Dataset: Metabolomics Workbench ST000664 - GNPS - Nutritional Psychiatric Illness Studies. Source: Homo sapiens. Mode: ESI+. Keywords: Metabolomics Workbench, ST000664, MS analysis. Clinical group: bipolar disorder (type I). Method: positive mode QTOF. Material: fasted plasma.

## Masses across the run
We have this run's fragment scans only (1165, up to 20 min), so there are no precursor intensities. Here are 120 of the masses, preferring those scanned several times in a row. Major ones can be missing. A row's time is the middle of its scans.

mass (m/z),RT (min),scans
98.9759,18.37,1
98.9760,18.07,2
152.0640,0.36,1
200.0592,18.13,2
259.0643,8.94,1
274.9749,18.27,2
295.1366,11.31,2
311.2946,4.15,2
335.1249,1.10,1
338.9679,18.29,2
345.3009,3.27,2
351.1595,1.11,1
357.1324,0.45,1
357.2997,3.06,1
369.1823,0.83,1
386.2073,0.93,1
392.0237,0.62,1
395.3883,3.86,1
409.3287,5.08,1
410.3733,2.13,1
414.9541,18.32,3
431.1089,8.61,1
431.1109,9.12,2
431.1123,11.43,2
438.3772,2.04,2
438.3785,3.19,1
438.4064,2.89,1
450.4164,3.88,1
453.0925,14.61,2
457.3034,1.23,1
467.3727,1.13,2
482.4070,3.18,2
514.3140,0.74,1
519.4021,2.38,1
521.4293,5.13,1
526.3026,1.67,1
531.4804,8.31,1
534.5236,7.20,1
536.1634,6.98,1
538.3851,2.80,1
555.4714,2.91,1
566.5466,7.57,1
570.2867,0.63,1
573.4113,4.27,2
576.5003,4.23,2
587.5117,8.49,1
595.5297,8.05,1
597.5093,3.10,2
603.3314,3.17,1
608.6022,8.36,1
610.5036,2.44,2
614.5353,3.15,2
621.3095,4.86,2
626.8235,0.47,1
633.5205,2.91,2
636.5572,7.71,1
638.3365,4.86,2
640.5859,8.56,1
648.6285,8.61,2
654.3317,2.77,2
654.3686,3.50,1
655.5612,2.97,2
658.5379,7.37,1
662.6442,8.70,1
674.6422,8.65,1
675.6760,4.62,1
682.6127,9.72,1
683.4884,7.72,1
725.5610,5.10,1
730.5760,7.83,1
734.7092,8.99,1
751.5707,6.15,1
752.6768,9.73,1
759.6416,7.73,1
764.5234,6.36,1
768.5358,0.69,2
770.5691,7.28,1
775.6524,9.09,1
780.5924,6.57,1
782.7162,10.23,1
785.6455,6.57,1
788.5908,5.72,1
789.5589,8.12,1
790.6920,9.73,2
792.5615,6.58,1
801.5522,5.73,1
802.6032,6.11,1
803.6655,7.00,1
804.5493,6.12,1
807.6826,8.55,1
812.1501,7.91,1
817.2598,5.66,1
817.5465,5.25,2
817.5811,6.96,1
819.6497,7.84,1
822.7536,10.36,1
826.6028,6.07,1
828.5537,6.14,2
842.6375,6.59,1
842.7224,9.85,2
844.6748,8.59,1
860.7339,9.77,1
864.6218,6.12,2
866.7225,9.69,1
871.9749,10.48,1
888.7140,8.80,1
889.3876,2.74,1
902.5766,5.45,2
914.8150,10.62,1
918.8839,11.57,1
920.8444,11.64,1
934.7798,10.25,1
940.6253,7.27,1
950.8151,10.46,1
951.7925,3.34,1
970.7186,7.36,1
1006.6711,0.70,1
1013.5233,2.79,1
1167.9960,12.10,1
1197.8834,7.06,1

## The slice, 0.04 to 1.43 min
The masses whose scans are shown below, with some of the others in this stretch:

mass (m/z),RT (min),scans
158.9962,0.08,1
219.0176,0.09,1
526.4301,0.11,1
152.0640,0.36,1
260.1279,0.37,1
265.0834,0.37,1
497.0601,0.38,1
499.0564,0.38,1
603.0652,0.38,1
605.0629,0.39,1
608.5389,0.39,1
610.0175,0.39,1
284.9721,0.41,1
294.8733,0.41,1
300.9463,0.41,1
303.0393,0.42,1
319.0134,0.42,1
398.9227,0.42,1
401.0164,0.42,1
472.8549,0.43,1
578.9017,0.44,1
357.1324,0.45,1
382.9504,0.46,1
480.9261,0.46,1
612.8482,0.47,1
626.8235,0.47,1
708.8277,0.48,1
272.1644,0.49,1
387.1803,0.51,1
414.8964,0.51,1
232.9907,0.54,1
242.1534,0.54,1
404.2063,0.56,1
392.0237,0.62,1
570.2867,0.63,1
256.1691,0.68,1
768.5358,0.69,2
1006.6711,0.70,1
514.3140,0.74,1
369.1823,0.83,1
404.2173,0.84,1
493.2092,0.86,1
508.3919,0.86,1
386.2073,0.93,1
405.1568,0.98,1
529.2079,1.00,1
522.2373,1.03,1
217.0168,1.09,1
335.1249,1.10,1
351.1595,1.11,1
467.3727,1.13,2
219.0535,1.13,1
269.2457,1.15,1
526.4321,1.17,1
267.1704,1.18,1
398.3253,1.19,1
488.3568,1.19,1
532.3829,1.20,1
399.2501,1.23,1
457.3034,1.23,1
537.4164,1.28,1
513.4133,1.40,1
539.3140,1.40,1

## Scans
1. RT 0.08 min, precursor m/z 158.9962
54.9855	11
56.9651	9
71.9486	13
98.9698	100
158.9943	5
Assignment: Likely inorganic or metal-containing ion. A better scan would help confirm this. (p = 0.73)

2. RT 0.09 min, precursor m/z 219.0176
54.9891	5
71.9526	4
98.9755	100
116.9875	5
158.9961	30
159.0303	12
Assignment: Likely metal adduct ion. (p = 0.66)

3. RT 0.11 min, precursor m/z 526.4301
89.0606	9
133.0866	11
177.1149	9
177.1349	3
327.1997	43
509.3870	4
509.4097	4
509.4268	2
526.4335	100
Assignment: Ion formula C27H60NO8+; adduct and structure open. (p = 0.96).
Annotated peaks: 327.1997 C14H31O8+ loss of C13H29N; 526.4335 precursor

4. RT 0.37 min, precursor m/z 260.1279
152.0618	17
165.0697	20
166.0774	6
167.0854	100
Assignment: Ion formula C15H18NO3+; adduct and structure open. (p = 0.99). Likely class: Benzene and substituted derivatives.
Annotated peaks: 152.0618 C12H8+•; 165.0697 C13H9+; 167.0854 C13H11+ loss of C2H7NO3

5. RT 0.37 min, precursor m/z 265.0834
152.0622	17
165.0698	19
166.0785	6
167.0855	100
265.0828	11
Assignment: Ion formula C15H14NaO3+; adduct and structure open. Another ion of the same compound would help confirm this. (p = 0.97).
Annotated peaks: 152.0622 C12H8+•; 165.0698 C13H9+ loss of C2H5NaO3; 167.0855 C13H11+ loss of C2H3NaO3; 265.0828 precursor

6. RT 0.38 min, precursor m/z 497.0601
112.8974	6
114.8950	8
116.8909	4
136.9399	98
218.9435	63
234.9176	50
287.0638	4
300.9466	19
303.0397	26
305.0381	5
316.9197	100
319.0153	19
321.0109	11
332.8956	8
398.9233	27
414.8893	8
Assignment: Likely inorganic or metal-containing ion. (p = 0.80)

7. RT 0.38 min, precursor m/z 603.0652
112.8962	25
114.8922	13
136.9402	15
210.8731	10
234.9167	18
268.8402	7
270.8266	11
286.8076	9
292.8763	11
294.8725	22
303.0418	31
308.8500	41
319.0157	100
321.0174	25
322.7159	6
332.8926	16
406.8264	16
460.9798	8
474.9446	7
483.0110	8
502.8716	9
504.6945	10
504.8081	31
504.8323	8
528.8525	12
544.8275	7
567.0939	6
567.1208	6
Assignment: Likely inorganic or metal-containing ion. A better scan would help confirm this. (p = 0.78)

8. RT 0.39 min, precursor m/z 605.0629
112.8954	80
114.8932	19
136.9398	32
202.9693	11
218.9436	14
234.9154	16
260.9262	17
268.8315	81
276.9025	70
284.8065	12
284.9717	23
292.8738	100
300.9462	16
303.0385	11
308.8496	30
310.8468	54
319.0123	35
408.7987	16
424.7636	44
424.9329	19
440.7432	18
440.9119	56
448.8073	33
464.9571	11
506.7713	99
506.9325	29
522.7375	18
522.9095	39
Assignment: Likely inorganic or metal-containing ion. (p = 0.80)

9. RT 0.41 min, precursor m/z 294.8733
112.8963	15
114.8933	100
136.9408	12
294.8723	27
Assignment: Likely inorganic or metal-containing ion. (p = 0.80)

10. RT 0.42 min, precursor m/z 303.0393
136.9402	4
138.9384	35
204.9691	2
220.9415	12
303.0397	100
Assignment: Likely inorganic or metal-containing ion. (p = 0.80)

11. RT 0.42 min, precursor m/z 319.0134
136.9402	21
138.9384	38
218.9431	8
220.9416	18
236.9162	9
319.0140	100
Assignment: Likely inorganic or metal-containing ion. (p = 0.80)

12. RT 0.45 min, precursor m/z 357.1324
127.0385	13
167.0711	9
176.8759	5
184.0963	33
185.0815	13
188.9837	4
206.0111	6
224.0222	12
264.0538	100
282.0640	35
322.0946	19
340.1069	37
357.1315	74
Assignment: Neutral formula C12H21NO8S ([M+NH4]+); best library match topiramate, SMILES CC1(C)OC2COC3(COS(N)(=O)=O)OC(C)(C)OC3C2O1. Isomers are not excluded. (Organoheterocyclic compounds / Dioxolopyrans).
Annotated peaks: 127.0385 C6H7O3+; 167.0711 C9H11O3+; 184.0963 C9H14NO3+; 185.0815 C9H13O4+; 224.0222 C6H10NO6S+ loss of C6H15NO2; 264.0538 C9H14NO6S+; 282.0640 C9H16NO7S+ loss of C3H9NO; 322.0946 C12H20NO7S+ loss of H2O + NH3; 340.1069 C12H22NO8S+ loss of NH3; 357.1315 precursor

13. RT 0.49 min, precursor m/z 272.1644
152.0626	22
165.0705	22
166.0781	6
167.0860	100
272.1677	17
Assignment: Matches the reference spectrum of Diphenhydramine-N-oxide. Formula C17H21NO2, ion [M+H]+, structure C[N+](C)([O-])CCOC(c1ccccc1)c1ccccc1.
Annotated peaks: 152.0626 C12H8+•; 167.0860 C13H11+ from *C(c1ccccc1)c1ccccc1; 272.1677 precursor

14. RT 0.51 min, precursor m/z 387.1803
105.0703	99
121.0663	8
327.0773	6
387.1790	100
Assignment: [M+H]+ of C22H26O6; best candidate, uncertain: Cc1ccc(C2OC3COC(c4ccc(C)cc4)OC3C(C(O)CO)O2)cc1. A better scan would help confirm this. (p = 0.56).
Annotated peaks: 105.0703 C8H9+; 387.1790 precursor
Candidates for C22H26O6 [M+H]+, with the chance of each: Cc1ccc(C2OC3COC(c4ccc(C)cc4)OC3C(C(O)CO)O2)cc1: 0.56; Cc1ccc(COC2OC3COC(c4ccc(C)cc4)OC3C(O)C2O)cc1: 0.04; other: 0.40

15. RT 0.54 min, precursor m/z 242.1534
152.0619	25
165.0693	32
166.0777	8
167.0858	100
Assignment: Ion formula C16H20NO+; adduct and structure open. (p = 1.00). Likely class: Benzene and substituted derivatives.
Annotated peaks: 152.0619 C12H8+•; 165.0693 C13H9+; 167.0858 C13H11+ loss of C3H9NO

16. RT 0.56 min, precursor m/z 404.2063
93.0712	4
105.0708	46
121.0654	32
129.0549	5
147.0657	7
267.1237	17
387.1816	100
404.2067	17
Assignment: Comes out with scan 14, and the two masses fit one molecule, C22H26O6, as [M+H]+ there and [M+NH4]+ here. So this ion is probably C22H30NO6+.
Annotated peaks: 105.0708 C8H9+; 121.0654 C8H9O+; 129.0549 C6H9O3+; 147.0657 C6H11O4+; 267.1237 C14H19O5+ loss of C8H11NO; 387.1816 C22H27O6+ loss of NH3; 404.2067 precursor
Candidates for C22H26O6 [M+NH4]+, with the chance of each: Cc1ccc(C2OC3COC(c4ccc(C)cc4)OC3C(C(O)CO)O2)cc1: 0.47; Cc1cccc(C2OC3COC(c4cccc(C)c4)OC3C(C(O)CO)O2)c1: 0.06; Cc1ccccc1C1OC2COC(c3ccccc3C)OC2C(C(O)CO)O1: 0.05; Cc1ccc(C2OCC(C3OC(c4ccc(C)cc4)OC3C(O)CO)O2)cc1: 0.04; other: 0.38

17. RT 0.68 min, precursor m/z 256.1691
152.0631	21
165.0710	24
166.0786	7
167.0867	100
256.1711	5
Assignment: Ion formula C17H22NO+; adduct and structure open. (p = 1.00).
Annotated peaks: 152.0631 C12H8+•; 167.0867 C13H11+ loss of C4H11NO; 256.1711 precursor

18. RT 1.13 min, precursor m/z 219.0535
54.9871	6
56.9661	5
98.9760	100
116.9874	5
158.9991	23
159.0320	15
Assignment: Likely metal adduct ion. (p = 0.60)

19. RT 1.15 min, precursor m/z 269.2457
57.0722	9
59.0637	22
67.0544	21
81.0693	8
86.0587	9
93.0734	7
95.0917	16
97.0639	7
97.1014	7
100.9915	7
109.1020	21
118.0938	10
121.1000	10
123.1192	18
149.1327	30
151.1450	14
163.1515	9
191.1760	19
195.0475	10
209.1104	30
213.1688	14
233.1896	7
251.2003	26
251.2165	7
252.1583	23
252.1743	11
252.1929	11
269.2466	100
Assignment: Best ion formula, uncertain: C17H33O2+. A better scan would help confirm this.

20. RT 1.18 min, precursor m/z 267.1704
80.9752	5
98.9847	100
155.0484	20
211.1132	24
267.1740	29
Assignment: Tentative formulas, best first: C12H28O4P+ 0.15. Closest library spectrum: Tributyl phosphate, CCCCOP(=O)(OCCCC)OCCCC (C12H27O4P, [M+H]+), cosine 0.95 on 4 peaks; too weak to name it.

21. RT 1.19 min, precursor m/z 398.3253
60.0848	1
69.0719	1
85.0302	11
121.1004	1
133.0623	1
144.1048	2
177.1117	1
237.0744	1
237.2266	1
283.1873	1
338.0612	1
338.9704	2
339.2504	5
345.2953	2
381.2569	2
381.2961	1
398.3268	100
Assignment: Best ion formula, uncertain: C23H44NO4+. A better scan would help confirm this.

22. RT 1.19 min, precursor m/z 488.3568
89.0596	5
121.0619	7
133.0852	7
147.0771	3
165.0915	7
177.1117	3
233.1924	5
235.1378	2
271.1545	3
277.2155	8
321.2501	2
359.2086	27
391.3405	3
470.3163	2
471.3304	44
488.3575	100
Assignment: [M+NH4]+ of C26H46O7, probably CC(C)(C)CC(C)(C)c1ccc(OCCOCCOCCOCCOCCOCCO)cc1. (p = 0.77). Likely class: Benzene and substituted derivatives.
Annotated peaks: 165.0915 C10H13O2+; 271.1545 C14H23O5+; 359.2086 C18H31O7+ from *c1ccc(OCCOCCOCCOCCOCCOCCO)cc1; 391.3405 C22H47O5+ loss of C4H3NO2; 471.3304 C26H47O7+ loss of NH3; 488.3575 precursor
Candidates for C26H46O7 [M+NH4]+, with the chance of each: CC(C)(C)CC(C)(C)c1ccc(OCCOCCOCCOCCOCCOCCO)cc1: 0.77; other: 0.23

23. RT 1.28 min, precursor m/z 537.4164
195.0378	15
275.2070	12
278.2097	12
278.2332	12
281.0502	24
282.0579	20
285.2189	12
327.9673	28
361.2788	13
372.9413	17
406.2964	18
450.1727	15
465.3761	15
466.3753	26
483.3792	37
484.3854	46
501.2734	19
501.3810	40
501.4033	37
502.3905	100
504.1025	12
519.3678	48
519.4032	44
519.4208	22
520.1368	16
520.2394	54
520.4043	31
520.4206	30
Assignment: No confident formula. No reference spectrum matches.

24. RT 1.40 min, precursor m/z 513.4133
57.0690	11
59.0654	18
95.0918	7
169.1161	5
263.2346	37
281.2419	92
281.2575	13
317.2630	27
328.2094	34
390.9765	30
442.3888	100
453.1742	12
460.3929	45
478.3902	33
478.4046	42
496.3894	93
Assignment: Mass differences fit NH3 to 496.3894. Fragments with one fitting formula: 57.0690 C4H9+. No confident formula. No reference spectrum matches.

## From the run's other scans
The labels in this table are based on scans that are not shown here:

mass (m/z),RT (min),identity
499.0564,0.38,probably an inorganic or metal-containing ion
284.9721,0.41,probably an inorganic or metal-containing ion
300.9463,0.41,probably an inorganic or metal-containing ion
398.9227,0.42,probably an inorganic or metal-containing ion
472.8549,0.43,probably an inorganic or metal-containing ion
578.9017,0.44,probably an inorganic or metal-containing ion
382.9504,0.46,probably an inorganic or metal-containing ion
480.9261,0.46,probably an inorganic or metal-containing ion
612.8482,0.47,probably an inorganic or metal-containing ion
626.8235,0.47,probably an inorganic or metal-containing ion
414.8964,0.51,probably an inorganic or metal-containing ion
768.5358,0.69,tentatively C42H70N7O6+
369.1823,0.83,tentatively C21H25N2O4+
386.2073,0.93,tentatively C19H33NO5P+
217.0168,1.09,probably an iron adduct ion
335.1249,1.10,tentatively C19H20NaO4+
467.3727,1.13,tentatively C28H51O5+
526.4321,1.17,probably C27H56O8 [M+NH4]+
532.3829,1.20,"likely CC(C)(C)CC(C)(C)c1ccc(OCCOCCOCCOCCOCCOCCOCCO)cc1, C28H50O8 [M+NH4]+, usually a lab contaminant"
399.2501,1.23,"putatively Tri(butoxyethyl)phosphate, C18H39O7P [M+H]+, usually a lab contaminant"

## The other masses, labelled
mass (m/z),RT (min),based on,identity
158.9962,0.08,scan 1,probably an inorganic or metal-containing ion
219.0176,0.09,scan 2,probably a metal adduct ion
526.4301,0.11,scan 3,C27H60NO8+
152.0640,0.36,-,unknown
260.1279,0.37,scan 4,C15H18NO3+
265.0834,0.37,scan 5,probably C15H14NaO3+
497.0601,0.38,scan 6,probably an inorganic or metal-containing ion
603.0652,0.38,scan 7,probably an inorganic or metal-containing ion
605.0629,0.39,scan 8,probably an inorganic or metal-containing ion
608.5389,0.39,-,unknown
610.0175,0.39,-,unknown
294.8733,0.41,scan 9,probably an inorganic or metal-containing ion
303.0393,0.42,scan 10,probably an inorganic or metal-containing ion
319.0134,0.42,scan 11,probably an inorganic or metal-containing ion
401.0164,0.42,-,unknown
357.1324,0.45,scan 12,"putatively topiramate or an isomer, C12H21NO8S [M+NH4]+"
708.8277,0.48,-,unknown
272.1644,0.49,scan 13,"putatively Diphenhydramine-N-oxide, C17H21NO2 [M+H]+"
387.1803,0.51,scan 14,"tentatively Cc1ccc(C2OC3COC(c4ccc(C)cc4)OC3C(C(O)CO)O2)cc1, C22H26O6 [M+H]+"
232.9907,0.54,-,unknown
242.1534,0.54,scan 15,C16H20NO+
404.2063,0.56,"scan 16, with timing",probably [M+NH4]+ of the molecule that gives 387.1803 (C22H26O6)
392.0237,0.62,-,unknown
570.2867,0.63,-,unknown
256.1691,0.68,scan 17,C17H22NO+
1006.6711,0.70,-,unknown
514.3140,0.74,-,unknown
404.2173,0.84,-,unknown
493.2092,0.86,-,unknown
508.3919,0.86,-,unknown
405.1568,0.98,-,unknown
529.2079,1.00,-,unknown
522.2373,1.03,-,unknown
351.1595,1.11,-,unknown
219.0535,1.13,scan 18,probably a metal adduct ion
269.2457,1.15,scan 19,tentatively C17H33O2+
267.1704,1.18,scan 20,unknown
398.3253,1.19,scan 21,tentatively C23H44NO4+
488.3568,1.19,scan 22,"likely CC(C)(C)CC(C)(C)c1ccc(OCCOCCOCCOCCOCCOCCO)cc1, C26H46O7 [M+NH4]+, usually a lab contaminant"
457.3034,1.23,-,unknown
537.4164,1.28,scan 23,unknown
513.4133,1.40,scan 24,unknown
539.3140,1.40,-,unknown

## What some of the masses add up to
- At 0.51 min, 2 masses probably come from one molecule, tentatively Cc1ccc(C2OC3COC(c4ccc(C)cc4)OC3C(C(O)CO)O2)cc1 (C22H26O6): 387.1803 [M+H]+ and 404.2063 [M+NH4]+.